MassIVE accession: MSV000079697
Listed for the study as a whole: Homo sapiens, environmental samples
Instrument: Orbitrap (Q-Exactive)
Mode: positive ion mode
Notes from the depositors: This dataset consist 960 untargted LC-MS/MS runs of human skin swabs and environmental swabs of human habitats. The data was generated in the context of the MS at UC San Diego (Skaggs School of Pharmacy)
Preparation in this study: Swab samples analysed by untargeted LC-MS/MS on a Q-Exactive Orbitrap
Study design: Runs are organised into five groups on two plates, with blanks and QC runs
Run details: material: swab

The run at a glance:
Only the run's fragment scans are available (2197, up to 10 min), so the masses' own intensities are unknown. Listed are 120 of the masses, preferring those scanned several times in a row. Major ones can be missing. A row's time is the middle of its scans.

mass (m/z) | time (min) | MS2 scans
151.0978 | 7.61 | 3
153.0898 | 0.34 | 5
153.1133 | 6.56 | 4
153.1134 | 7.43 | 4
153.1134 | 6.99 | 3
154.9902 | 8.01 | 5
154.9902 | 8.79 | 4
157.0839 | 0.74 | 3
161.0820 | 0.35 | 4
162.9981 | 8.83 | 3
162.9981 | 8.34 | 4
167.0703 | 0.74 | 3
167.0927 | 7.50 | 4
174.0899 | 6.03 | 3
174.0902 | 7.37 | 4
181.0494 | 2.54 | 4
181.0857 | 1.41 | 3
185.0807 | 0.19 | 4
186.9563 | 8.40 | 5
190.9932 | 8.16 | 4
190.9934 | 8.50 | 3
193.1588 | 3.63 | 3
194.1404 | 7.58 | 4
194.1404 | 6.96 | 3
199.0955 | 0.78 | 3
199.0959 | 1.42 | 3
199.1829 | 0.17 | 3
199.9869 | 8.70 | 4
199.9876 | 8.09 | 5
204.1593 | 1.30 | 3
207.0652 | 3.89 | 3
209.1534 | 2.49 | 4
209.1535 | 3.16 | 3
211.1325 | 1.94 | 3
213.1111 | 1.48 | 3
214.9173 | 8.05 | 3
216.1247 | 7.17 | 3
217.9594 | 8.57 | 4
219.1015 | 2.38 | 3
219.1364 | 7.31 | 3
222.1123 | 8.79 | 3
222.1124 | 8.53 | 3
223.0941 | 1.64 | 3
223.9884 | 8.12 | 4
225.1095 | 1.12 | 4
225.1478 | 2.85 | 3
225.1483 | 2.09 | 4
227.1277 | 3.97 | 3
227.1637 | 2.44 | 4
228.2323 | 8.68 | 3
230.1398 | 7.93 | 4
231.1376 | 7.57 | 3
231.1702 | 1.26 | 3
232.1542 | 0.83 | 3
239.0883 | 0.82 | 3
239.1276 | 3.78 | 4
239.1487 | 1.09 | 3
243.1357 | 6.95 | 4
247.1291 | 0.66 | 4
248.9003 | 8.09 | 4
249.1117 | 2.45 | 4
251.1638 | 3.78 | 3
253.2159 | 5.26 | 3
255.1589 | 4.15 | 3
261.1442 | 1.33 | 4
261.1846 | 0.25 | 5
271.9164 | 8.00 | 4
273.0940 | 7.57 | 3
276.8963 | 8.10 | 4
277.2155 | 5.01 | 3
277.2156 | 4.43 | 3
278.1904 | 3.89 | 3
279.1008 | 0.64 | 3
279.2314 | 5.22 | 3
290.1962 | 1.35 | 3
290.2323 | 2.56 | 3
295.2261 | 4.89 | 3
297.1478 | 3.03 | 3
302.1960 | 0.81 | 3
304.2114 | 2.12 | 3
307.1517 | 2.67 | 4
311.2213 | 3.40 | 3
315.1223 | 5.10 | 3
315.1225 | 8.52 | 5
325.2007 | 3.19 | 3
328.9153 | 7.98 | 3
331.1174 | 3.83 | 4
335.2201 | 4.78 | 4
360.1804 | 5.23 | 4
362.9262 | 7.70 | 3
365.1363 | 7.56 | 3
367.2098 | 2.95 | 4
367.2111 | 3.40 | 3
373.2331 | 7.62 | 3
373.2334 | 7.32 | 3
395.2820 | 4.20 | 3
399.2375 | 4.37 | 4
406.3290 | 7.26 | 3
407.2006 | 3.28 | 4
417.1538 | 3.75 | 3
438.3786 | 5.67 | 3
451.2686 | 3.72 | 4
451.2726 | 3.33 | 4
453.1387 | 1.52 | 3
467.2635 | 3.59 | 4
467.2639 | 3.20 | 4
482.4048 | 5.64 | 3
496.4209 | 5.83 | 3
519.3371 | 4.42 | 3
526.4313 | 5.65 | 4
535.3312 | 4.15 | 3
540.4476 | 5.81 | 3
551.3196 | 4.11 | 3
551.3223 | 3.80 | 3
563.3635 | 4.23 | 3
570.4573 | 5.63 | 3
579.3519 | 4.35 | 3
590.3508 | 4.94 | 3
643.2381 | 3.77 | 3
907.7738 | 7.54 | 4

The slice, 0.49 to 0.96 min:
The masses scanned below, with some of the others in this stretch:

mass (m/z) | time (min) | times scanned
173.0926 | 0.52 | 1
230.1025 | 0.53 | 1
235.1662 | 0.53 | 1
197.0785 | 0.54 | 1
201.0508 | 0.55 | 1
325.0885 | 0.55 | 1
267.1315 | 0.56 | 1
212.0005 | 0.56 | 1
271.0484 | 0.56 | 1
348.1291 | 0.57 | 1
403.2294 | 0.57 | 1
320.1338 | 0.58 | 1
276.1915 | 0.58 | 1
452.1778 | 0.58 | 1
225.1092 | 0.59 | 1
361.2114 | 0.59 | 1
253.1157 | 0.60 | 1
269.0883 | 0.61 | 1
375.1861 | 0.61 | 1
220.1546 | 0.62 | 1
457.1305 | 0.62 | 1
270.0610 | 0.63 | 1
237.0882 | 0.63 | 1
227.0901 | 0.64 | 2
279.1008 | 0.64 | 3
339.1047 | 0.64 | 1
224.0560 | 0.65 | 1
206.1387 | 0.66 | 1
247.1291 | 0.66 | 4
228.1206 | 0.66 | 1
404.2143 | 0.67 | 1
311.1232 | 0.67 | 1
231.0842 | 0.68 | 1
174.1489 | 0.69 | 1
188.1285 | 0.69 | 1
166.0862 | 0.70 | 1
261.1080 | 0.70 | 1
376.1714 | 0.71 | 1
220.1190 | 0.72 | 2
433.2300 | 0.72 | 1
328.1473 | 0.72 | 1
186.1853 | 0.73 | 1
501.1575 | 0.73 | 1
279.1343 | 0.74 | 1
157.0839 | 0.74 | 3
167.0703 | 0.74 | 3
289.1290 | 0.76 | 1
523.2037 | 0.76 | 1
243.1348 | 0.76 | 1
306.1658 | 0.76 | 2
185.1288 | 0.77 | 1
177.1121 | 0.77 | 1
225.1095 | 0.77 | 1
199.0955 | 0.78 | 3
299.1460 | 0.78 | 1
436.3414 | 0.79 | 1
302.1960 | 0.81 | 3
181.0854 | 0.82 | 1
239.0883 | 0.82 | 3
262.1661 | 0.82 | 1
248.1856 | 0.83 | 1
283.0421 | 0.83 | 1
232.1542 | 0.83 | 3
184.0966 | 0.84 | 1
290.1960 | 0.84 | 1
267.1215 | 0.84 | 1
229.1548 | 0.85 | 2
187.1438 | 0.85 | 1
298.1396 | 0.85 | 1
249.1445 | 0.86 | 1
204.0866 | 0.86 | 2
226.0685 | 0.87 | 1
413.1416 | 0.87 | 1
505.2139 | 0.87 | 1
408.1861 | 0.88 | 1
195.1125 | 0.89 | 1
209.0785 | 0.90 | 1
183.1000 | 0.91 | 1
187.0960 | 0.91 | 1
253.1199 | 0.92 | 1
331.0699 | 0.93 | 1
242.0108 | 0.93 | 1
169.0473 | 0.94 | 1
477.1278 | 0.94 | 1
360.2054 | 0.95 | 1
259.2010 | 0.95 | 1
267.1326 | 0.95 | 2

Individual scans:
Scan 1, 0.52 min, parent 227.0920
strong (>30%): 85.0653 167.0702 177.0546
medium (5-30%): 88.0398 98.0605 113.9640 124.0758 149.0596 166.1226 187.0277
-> Ion formula C11H15O5+; adduct and structure open. A better scan would help confirm this. Confidence 0.97.
Peaks: 85.0653 = C5H9O+; 149.0596 = C9H9O2+; 167.0702 = C9H11O3+; 177.0546 = C10H9O3+

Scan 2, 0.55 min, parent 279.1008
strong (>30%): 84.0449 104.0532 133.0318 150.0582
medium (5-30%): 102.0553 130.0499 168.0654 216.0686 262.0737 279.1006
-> [M+H]+ of gamma-Glutamylmethionine (C10H18N2O5S); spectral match. CSCCC(NC(=O)CCC(N)C(=O)O)C(=O)O.
Peaks: 84.0449 = C4H6NO+; 102.0553 = C4H8NO2+ from *CCC(N)C(=O)O; 104.0532 = C4H10NS+; 130.0499 = C5H8NO3+ from *C(=O)CCC(N)C(=O)O; 133.0318 = C5H9O2S+ from *C(CCSC)C(=O)O; 150.0582 = C5H12NO2S+ from *NC(CCSC)C(=O)O; 168.0654 = C8H10NO3+; 216.0686 = C9H14NO3S+; 262.0737 = C10H16NO5S+; 279.1006 = C10H19N2O5S+ precursor

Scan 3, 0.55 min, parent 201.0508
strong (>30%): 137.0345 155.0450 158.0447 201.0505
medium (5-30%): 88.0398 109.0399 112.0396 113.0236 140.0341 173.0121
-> Ion formula probably C7H9N2O5+. Confidence 0.83.
Peaks: 88.0398 = C3H6NO2+; 109.0399 = C5H5N2O+; 112.0396 = C5H6NO2+; 113.0236 = C5H5O3+; 137.0345 = C6H5N2O2+; 140.0341 = C6H6NO3+; 155.0450 = C6H7N2O3+; 158.0447 = C6H8NO4+; 201.0505 = C7H9N2O5+ precursor

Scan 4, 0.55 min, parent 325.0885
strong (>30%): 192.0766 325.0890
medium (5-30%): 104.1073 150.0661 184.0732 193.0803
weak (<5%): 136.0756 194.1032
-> Ion formula probably C13H18NaO8+. Another ion of the same compound would help confirm this. Confidence 0.67.

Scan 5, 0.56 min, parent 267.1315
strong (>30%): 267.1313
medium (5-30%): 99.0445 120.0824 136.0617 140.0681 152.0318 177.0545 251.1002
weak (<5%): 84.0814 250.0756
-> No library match. Formula: undetermined. By mass alone: 136.0617 C5H6N5+, 99.0445 C5H7O2+.

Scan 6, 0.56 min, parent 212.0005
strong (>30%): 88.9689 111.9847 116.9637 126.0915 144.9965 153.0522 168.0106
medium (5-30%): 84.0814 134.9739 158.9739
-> Likely iron adduct ion: FeC7H10NO3+. Confidence 0.93.

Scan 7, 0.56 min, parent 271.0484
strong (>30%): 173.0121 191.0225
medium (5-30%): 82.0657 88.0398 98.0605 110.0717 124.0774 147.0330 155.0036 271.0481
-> Likely metal adduct ion. Confidence 0.67.

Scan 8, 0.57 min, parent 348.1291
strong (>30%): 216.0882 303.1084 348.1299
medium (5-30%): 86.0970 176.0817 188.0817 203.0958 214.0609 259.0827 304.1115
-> Kinetin Riboside, OCC1OC(n2cnc3c(NCc4ccco4)ncnc32)C(O)C1O or a close isomer (C15H17N5O5, [M+H]+). Confidence 0.91.
Peaks: 86.0970 = C5H12N+; 176.0817 = C9H10N3O+; 188.0817 = C10H10N3O+; 214.0609 = C11H8N3O2+; 216.0882 = C10H10N5O+; 259.0827 = C12H11N4O3+; 303.1084 = C14H15N4O4+; 348.1299 = C15H18N5O5+ precursor
Possible structures for C15H17N5O5 [M+H]+ (probability): Kinetin Riboside, OCC1OC(n2cnc3c(NCc4ccco4)ncnc32)C(O)C1O, p=0.48; CC#Cc1nc(N)c2c(C(N)=O)cn(C3OC(CO)C(O)C3O)c2n1, p=0.06; other, p=0.46

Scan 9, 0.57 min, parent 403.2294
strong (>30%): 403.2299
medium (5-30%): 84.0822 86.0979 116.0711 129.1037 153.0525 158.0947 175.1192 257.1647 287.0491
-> Ion formula probably C16H31N6O6+. Confidence 0.58.
Peaks: 116.0711 = C5H10NO2+; 175.1192 = C6H15N4O2+; 403.2299 = C16H31N6O6+ precursor
Possible structures for C16H30N6O6 [M+H]+ (probability): Asp-Ile-Arg, CCC(C)C(NC(=O)C(N)CC(=O)O)C(=O)NC(CCCN=C(N)N)C(=O)O, p=0.21; leucylaspartylarginine, CC(C)CC(N)C(=O)NC(CC(=O)O)C(=O)NC(CCCN=C(N)N)C(=O)O, p=0.08; aspartylleucylarginine, CC(C)CC(NC(=O)C(N)CC(=O)O)C(=O)NC(CCCN=C(N)N)C(=O)O, p=0.07; isoleucylaspartylarginine, CCC(C)C(N)C(=O)NC(CC(=O)O)C(=O)NC(CCCN=C(N)N)C(=O)O, p=0.03; glutamylvalylarginine, CC(C)C(NC(=O)C(N)CCC(=O)O)C(=O)NC(CCCN=C(N)N)C(=O)O, p=0.03; other, p=0.58

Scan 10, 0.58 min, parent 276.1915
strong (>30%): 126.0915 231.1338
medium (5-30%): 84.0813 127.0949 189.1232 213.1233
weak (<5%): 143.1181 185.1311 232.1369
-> Ion formula C12H26N3O4+; adduct and structure open. Confidence 1.00.
Peaks: 84.0813 = C5H10N+; 126.0915 = C7H12NO+; 189.1232 = C8H17N2O3+; 213.1233 = C10H17N2O3+; 231.1338 = C10H19N2O4+

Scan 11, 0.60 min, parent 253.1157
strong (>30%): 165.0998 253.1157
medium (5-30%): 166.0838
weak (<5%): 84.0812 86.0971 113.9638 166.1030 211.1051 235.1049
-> [M+Na]+ of C10H18N2O4, probably N,N'-Diacetyl-lysine, CC(=O)NCCCCC(NC(C)=O)C(=O)O. Confidence 0.79.
Peaks: 165.0998 = C7H14N2NaO+; 166.0838 = C7H13NNaO2+; 211.1051 = C8H16N2NaO3+; 253.1157 = C10H18N2NaO4+ precursor
Possible structures for C10H18N2O4 [M+Na]+ (probability): N,N'-Diacetyl-lysine, CC(=O)NCCCCC(NC(C)=O)C(=O)O, p=0.79; other, p=0.21

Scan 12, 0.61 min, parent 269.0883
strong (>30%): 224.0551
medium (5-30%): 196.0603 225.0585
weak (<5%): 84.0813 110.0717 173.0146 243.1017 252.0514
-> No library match. Candidate ion formulas, none certain: C10H13N4O5+ 0.18.

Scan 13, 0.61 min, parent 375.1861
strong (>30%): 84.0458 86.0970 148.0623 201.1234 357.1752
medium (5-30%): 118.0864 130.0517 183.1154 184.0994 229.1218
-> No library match. Formula: undetermined. Precursor loses H2O to 357.1752. By mass alone: 118.0864 C5H12NO2+.

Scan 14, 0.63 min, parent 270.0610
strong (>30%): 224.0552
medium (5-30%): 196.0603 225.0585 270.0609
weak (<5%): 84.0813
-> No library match. Candidate ion formulas, none certain: C11H12NO7+ 0.90. The first would be C11H11NO7 as [M+H]+. If C11H12NO7+: fragments: 224.0552 C10H10NO5+, 196.0603 C9H10NO4+. Precursor loses CH2O2 to 224.0552, C2H2O3 to 196.0603.

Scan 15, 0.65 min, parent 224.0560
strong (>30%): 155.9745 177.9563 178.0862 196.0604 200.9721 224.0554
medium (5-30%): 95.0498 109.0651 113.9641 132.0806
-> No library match. Formula: undetermined. Precursor loses CO to 196.0604. By mass alone: 109.0651 C7H9O+.

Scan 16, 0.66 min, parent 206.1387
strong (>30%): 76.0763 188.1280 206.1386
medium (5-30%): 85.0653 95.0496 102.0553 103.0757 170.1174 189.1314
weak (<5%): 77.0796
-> Neutral formula C9H19NO4 ([M+H]+); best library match Dexpanthenol, SMILES CC(C)(CO)C(O)C(=O)NCCCO.
Peaks: 76.0763 = C3H10NO+; 85.0653 = C5H9O+; 95.0496 = C6H7O+; 102.0553 = C4H8NO2+ from *C(=O)NCCCO; 103.0757 = C5H11O2+ from *C(O)C(C)(C)CO; 170.1174 = C9H16NO2+; 188.1280 = C9H18NO3+; 206.1386 = C9H20NO4+ precursor

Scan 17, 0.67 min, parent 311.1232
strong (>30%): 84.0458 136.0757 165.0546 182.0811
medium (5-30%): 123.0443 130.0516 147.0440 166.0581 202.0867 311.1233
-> Level 2: Glutamyltyrosine | C14H18N2O6 | [M+H]+ | NC(CCC(O)=NC(Cc1ccc(O)cc1)C(=O)O)C(=O)O.
Peaks: 123.0443 = C7H7O2+; 136.0757 = C8H10NO+ tyrosine immonium; 147.0440 = C9H7O2+; 165.0546 = C9H9O3+ from *C(Cc1ccc(O)cc1)C(=O)O; 182.0811 = C9H12NO3+; 202.0867 = C12H12NO2+; 311.1233 = C14H19N2O6+ precursor

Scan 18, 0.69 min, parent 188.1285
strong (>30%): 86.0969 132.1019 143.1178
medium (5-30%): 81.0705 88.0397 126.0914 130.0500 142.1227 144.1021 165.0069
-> Ion formula C9H18NO3+; adduct and structure open. Confidence 1.00. Class: Carboxylic acids and derivatives.
Peaks: 81.0705 = C6H9+; 86.0969 = C5H12N+; 88.0397 = C3H6NO2+; 126.0914 = C7H12NO+; 130.0500 = C5H8NO3+; 132.1019 = C6H14NO2+; 142.1227 = C8H16NO+; 144.1021 = C7H14NO2+

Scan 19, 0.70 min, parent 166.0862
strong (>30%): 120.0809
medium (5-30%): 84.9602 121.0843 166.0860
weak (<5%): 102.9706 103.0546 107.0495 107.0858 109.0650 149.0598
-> Ion formula C9H12NO2+; adduct and structure open. Confidence 1.00.
Peaks: 103.0546 = C8H7+; 120.0809 = C8H10N+; 166.0860 = C9H12NO2+ precursor

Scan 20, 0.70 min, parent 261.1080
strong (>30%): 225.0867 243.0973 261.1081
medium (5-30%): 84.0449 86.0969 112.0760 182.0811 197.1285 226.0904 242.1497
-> Ion formula C10H17N2O6+; adduct and structure open. Confidence 0.99.
Peaks: 84.0449 = C4H6NO+; 86.0969 = C5H12N+; 112.0760 = C6H10NO+; 182.0811 = C9H12NO3+; 225.0867 = C10H13N2O4+; 243.0973 = C10H15N2O5+; 261.1081 = C10H17N2O6+ precursor

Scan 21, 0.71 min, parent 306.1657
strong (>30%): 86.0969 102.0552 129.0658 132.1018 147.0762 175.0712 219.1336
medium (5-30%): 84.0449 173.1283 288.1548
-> C12H24N3O6+; most likely C12H23N3O6 as [M+H]+. No structure assigned. Confidence 0.99. Class: Polypeptides.
Peaks: 84.0449 = C4H6NO+; 86.0969 = C5H12N+; 102.0552 = C4H8NO2+; 129.0658 = C5H9N2O2+; 132.1018 = C6H14NO2+; 147.0762 = C5H11N2O3+; 173.1283 = C8H17N2O2+; 175.0712 = C6H11N2O4+; 219.1336 = C9H19N2O4+; 288.1548 = C12H22N3O5+
Possible structures for C12H23N3O6 [M+H]+ (probability): Ser-Ser-Leu, CC(C)CC(NC(=O)C(CO)NC(=O)C(N)CO)C(=O)O, p=0.49; Ser-Ser-Ile, CCC(C)C(NC(=O)C(CO)NC(=O)C(N)CO)C(=O)O, p=0.10; other, p=0.41

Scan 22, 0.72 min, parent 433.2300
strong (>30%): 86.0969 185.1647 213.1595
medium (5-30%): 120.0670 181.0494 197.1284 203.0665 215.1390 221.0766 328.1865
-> C18H33N4O8+; most likely C18H32N4O8 as [M+H]+. No structure assigned. Confidence 0.95.
Peaks: 86.0969 = C5H12N+; 181.0494 = C9H9O4+; 185.1647 = C10H21N2O+; 197.1284 = C10H17N2O2+; 203.0665 = C7H11N2O5+; 213.1595 = C11H21N2O2+; 215.1390 = C10H19N2O3+; 221.0766 = C7H13N2O6+; 328.1865 = C15H26N3O5+

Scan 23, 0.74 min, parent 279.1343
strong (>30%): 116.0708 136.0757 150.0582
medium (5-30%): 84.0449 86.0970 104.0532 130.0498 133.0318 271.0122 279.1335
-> tyrosyl-proline, NC(Cc1ccc(O)cc1)C(=O)N1CCCC1C(=O)O or a close isomer (C14H18N2O4, [M+H]+). Confidence 0.91.
Peaks: 84.0449 = C4H6NO+; 86.0970 = C5H12N+; 116.0708 = C5H10NO2+; 130.0498 = C5H8NO3+; 136.0757 = C8H10NO+; 279.1335 = C14H19N2O4+ precursor

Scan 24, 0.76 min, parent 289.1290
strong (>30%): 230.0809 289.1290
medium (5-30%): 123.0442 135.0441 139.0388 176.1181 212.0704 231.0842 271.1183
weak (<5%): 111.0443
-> Ion formula C14H17N4O3+; adduct and structure open. Confidence 0.93.
Peaks: 111.0443 = C6H7O2+; 123.0442 = C7H7O2+; 135.0441 = C8H7O2+; 139.0388 = C7H7O3+; 176.1181 = C10H14N3+; 212.0704 = C13H10NO2+; 230.0809 = C13H12NO3+; 271.1183 = C14H15N4O2+; 289.1290 = C14H17N4O3+ precursor

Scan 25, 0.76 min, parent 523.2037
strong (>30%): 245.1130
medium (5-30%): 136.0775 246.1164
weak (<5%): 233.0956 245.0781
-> Ion formula C23H31N4O10+; adduct and structure open. Confidence 0.99.
Peaks: 233.0956 = C17H13O+; 245.1130 = C10H17N2O5+

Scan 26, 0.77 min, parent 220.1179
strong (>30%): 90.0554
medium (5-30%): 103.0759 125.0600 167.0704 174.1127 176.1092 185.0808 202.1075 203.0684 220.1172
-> C9H18NO5+; most likely C9H17NO5 as [M+H]+. No structure assigned. Confidence 0.90. Class: Carboxylic acids and derivatives.
Peaks: 90.0554 = C3H8NO2+; 103.0759 = C5H11O2+; 125.0600 = C7H9O2+; 167.0704 = C9H11O3+; 174.1127 = C8H16NO3+; 185.0808 = C9H13O4+; 202.1075 = C9H16NO4+; 220.1172 = C9H18NO5+ precursor
Possible structures for C9H17NO5 [M+H]+ (probability): pantothenic acid, CC(C)(CO)C(O)C(=O)NCCC(=O)O, p=0.35; 2-[(2,4-dihydroxy-3,3-dimethylbutanoyl)amino]propanoic acid, CC(NC(=O)C(O)C(C)(C)CO)C(=O)O, p=0.03; other, p=0.62

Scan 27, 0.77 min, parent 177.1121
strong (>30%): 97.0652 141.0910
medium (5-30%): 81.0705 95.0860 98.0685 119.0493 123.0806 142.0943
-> C8H17O4+; most likely C8H16O4 as [M+H]+. No structure assigned. Confidence 0.97.
Peaks: 81.0705 = C6H9+; 95.0860 = C7H11+; 97.0652 = C6H9O+; 141.0910 = C8H13O2+
Possible structures for C8H16O4 [M+H]+ (probability): CC(O)C1(O)CCC(O)OC1C (in silico), p=0.18; 2,3-Dihydropyrenophorolic acid, CC(O)CCC(O)CCC(=O)O, p=0.04; other, p=0.78

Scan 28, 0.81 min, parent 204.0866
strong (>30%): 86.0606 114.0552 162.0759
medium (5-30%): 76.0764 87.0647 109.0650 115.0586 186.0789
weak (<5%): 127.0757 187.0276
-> C8H14NO5+; most likely C8H13NO5 as [M+H]+. No structure assigned. Confidence 0.95.
Peaks: 76.0764 = C3H10NO+; 86.0606 = C4H8NO+; 109.0650 = C7H9O+; 114.0552 = C5H8NO2+; 127.0757 = C7H11O2+; 162.0759 = C6H12NO4+
Possible structures for C8H13NO5 [M+H]+ (probability): 2-[(2R)-2-acetamidopropanoyl]oxypropanoic acid, CC(=O)NC(C)C(=O)OC(C)C(=O)O (in silico), p=0.13; acetyl (2S)-2-[[(2S)-2-hydroxypropanoyl]amino]propanoate, CC(=O)OC(=O)C(C)NC(=O)C(C)O, p=0.03; other, p=0.84

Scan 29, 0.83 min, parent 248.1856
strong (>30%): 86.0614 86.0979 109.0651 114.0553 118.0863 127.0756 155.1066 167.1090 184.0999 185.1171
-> Ion formula C12H26NO4+; adduct and structure open.

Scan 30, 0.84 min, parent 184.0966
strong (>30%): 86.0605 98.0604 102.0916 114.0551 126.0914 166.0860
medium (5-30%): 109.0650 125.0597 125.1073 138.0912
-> Ion formula C9H14NO3+; adduct and structure open. Confidence 0.99.
Peaks: 86.0605 = C4H8NO+; 98.0604 = C5H8NO+; 102.0916 = C5H12NO+; 109.0650 = C7H9O+; 114.0551 = C5H8NO2+; 125.0597 = C7H9O2+; 126.0914 = C7H12NO+; 138.0912 = C8H12NO+; 166.0860 = C9H12NO2+

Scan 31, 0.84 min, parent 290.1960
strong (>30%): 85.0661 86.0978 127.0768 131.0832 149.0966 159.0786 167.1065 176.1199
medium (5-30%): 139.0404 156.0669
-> Ion formula probably C14H28NO5+.

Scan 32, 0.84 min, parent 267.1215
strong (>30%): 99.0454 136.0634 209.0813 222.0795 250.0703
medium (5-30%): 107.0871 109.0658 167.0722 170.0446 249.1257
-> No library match. Formula: undetermined.

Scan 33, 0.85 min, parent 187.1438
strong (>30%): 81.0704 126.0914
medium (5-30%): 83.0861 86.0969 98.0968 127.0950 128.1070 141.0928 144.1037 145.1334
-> C9H19N2O2+; most likely C9H18N2O2 as [M+H]+. No structure assigned. Confidence 0.80.
Peaks: 81.0704 = C6H9+; 83.0861 = C6H11+; 86.0969 = C5H12N+; 98.0968 = C6H12N+; 126.0914 = C7H12NO+; 128.1070 = C7H14NO+; 145.1334 = C7H17N2O+

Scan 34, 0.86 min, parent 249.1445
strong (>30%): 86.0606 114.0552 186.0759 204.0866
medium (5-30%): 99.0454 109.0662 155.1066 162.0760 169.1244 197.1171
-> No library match. Formula: undetermined. Precursor loses C2H7N to 204.0866. By mass alone: 162.0760 C6H12NO4+, 155.1066 C9H15O2+, 114.0552 C5H8NO2+.

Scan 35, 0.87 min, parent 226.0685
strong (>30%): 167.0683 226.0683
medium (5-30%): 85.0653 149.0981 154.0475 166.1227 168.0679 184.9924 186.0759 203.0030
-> Appears at about the same time as scan 28, and the two masses fit one molecule, C8H13NO5, as [M+H]+ there and [M+Na]+ here. The ion is then C8H13NNaO5+.
Peaks: 85.0653 = C5H9O+; 154.0475 = C5H9NNaO3+; 167.0683 = C7H12NaO3+; 186.0759 = C8H12NO4+; 226.0683 = C8H13NNaO5+ precursor

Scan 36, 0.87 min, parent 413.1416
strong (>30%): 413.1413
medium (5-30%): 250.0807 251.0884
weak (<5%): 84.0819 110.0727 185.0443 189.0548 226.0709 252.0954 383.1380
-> [M+Na]+ of C17H26O10; a weak lead is COc1cc(CC(O)CO)cc(OC)c1OC1OC(CO)C(O)C(O)C1O or something close to it. Confidence 0.61.
Peaks: 185.0443 = C8H9O5+; 189.0548 = C11H9O3+; 250.0807 = C11H15NaO5+•; 251.0884 = C11H16NaO5+; 413.1413 = C17H26NaO10+ precursor

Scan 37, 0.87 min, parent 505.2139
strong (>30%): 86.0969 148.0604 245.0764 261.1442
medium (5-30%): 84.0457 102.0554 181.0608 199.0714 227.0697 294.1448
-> C20H33N4O11+; most likely C20H32N4O11 as [M+H]+. No structure assigned. Confidence 0.97.
Peaks: 86.0969 = C5H12N+; 102.0554 = C4H8NO2+; 148.0604 = C5H10NO4+; 181.0608 = C8H9N2O3+; 199.0714 = C8H11N2O4+; 227.0697 = C14H11O3+; 245.0764 = C9H13N2O6+; 261.1442 = C11H21N2O5+; 294.1448 = C14H20N3O4+
Possible structures for C20H32N4O11 [M+H]+ (probability): CC(C)CC(NC(=O)C(CCC(=O)O)NC(=O)C(N)CC(=O)O)C(=O)NC(CCC(=O)O)C(=O)O (in silico), p=0.16; CCC(C)C(NC(=O)C(CCC(=O)O)NC(=O)C(N)CC(=O)O)C(=O)NC(CCC(=O)O)C(=O)O (in silico), p=0.03; other, p=0.81

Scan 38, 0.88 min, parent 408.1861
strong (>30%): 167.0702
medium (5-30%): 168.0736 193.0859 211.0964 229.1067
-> Comes out with scan 36, and together they fit one molecule, C17H26O10, as [M+Na]+ there and [M+NH4]+ here. [M+NH4]+ of C17H26O10; a weak lead is COc1cc(CC(O)CO)cc(OC)c1OC1OC(CO)C(O)C(O)C1O or something close to it. Confidence 0.53.
Peaks: 167.0702 = C9H11O3+; 193.0859 = C11H13O3+; 211.0964 = C11H15O4+; 229.1067 = C11H17O5+

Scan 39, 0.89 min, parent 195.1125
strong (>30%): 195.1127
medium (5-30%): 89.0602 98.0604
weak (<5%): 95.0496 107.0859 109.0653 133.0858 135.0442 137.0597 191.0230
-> Ion formula C10H15N2O2+; adduct and structure open. Confidence 0.90.
Peaks: 95.0496 = C6H7O+; 98.0604 = C5H8NO+; 107.0859 = C8H11+; 109.0653 = C7H9O+; 135.0442 = C8H7O2+; 137.0597 = C8H9O2+; 195.1127 = C10H15N2O2+ precursor

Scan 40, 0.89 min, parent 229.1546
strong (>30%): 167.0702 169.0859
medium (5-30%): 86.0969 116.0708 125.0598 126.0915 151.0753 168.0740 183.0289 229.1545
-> C11H21N2O3+; most likely C11H20N2O3 as [M+H]+. No structure assigned. Confidence 0.95. Class: Carboxylic acids and derivatives.
Peaks: 86.0969 = C5H12N+; 116.0708 = C5H10NO2+; 125.0598 = C7H9O2+; 126.0915 = C7H12NO+; 151.0753 = C9H11O2+; 169.0859 = C9H13O3+; 229.1545 = C11H21N2O3+ precursor

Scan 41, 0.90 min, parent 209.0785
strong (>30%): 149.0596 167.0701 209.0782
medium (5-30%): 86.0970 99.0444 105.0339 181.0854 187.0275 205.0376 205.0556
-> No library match. Formula: undetermined. By mass alone: 99.0444 C5H7O2+.

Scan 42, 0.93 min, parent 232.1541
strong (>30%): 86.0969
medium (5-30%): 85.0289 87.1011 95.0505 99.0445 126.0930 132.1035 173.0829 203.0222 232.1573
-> Ion formula C11H22NO4+; adduct and structure open. Confidence 1.00.
Peaks: 85.0289 = C4H5O2+; 86.0969 = C5H12N+; 99.0445 = C5H7O2+

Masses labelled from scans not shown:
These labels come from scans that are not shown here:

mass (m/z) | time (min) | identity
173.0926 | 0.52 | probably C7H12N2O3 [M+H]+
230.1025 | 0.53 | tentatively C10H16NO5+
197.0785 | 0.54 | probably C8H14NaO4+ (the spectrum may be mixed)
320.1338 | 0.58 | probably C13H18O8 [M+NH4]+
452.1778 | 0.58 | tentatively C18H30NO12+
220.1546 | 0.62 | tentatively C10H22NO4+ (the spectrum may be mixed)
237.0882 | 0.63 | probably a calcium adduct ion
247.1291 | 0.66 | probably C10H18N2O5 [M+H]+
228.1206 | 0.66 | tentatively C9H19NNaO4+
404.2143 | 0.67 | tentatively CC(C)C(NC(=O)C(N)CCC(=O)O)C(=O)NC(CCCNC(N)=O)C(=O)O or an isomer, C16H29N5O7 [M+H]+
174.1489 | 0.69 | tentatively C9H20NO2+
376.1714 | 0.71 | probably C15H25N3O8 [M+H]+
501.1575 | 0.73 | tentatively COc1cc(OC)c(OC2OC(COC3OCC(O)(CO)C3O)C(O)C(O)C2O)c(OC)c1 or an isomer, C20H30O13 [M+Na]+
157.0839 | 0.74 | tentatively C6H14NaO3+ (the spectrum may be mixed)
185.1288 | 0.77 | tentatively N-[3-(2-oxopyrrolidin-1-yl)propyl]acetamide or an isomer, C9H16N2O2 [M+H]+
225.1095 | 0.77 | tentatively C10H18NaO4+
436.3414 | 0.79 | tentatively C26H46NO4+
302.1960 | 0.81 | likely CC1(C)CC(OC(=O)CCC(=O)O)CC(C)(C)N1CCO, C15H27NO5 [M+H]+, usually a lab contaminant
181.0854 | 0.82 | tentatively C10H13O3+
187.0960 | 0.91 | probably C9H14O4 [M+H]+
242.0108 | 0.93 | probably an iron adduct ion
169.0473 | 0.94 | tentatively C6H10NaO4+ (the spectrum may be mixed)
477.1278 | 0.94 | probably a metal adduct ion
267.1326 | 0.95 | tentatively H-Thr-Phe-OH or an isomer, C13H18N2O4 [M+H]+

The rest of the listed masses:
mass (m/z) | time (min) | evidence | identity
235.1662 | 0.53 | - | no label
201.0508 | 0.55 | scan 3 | tentatively C7H9N2O5+
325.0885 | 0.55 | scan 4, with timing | probably [M+Na]+ of the molecule that gives 320.1338 (C13H18O8)
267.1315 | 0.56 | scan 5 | no label
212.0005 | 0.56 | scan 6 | probably an iron adduct ion
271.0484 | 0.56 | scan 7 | probably a metal adduct ion
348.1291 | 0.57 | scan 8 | Kinetin Riboside or an isomer, C15H17N5O5 [M+H]+
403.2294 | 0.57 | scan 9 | tentatively C16H31N6O6+
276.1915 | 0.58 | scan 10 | C12H26N3O4+
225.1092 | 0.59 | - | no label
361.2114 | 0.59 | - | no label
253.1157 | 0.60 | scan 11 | likely N,N'-Diacetyl-lysine, C10H18N2O4 [M+Na]+
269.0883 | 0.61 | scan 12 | no label
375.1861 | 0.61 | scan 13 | no label
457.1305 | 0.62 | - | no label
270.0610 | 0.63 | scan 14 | no label
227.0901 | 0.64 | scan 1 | probably C11H15O5+
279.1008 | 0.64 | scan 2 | putatively gamma-Glutamylmethionine, C10H18N2O5S [M+H]+
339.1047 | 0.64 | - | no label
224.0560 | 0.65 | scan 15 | no label
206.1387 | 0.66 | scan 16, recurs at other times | putatively Dexpanthenol, C9H19NO4 [M+H]+ (perhaps background, or a peak's tail)
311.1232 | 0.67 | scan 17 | putatively Glutamyltyrosine, C14H18N2O6 [M+H]+
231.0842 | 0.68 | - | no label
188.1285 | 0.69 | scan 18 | C9H18NO3+
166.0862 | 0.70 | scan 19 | C9H12NO2+
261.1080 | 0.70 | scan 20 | C10H17N2O6+
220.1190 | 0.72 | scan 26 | probably C9H17NO5 [M+H]+
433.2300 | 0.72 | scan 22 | probably C18H32N4O8 [M+H]+
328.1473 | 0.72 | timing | probably [M+Na]+ of the molecule that gives 306.1658 (C12H23N3O6)
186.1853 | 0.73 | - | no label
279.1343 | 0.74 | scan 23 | tyrosyl-proline or an isomer, C14H18N2O4 [M+H]+
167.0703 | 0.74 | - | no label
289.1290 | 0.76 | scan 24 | C14H17N4O3+
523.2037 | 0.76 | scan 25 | C23H31N4O10+
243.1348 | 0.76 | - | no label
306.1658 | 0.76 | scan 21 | probably C12H23N3O6 [M+H]+
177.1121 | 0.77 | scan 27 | probably C8H16O4 [M+H]+
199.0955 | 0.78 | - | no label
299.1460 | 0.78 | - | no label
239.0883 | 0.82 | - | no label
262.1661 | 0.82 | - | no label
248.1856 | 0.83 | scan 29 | probably C12H26NO4+
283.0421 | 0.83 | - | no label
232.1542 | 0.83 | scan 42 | C11H22NO4+
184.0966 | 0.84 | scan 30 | C9H14NO3+
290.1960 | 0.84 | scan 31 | tentatively C14H28NO5+
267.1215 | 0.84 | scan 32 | no label
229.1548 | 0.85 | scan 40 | probably C11H20N2O3 [M+H]+
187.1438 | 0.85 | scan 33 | probably C9H18N2O2 [M+H]+
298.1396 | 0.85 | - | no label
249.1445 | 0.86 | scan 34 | no label
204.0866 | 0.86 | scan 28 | probably C8H13NO5 [M+H]+
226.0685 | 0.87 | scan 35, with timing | probably [M+Na]+ of the molecule that gives 204.0866 (C8H13NO5)
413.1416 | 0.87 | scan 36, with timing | probably [M+Na]+ of the molecule that gives 408.1861 (tentatively COc1cc(CC(O)CO)cc(OC)c1OC1OC(CO)C(O)C(O)C1O or an isomer)
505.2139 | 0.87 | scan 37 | probably C20H32N4O11 [M+H]+
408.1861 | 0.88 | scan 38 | tentatively COc1cc(CC(O)CO)cc(OC)c1OC1OC(CO)C(O)C(O)C1O or an isomer, C17H26O10 [M+NH4]+
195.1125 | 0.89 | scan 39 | C10H15N2O2+
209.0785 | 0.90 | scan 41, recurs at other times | no label (perhaps background, or a peak's tail)
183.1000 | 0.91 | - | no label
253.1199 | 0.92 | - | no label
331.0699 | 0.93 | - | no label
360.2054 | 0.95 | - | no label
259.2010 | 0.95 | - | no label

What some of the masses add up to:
- At 0.58 min, 2 masses probably come from one molecule, C13H18O8: 320.1338 [M+NH4]+ and 325.0885 [M+Na]+.
- At 0.76 min, 2 masses probably come from one molecule, C12H23N3O6: 306.1658 [M+H]+ and 328.1473 [M+Na]+.
- At 0.86 min, 2 masses probably come from one molecule, C8H13NO5: 204.0866 [M+H]+ and 226.0685 [M+Na]+.
- At 0.88 min, 2 masses probably come from one molecule, tentatively COc1cc(CC(O)CO)cc(OC)c1OC1OC(CO)C(O)C(O)C1O or an isomer (C17H26O10): 408.1861 [M+NH4]+ and 413.1416 [M+Na]+.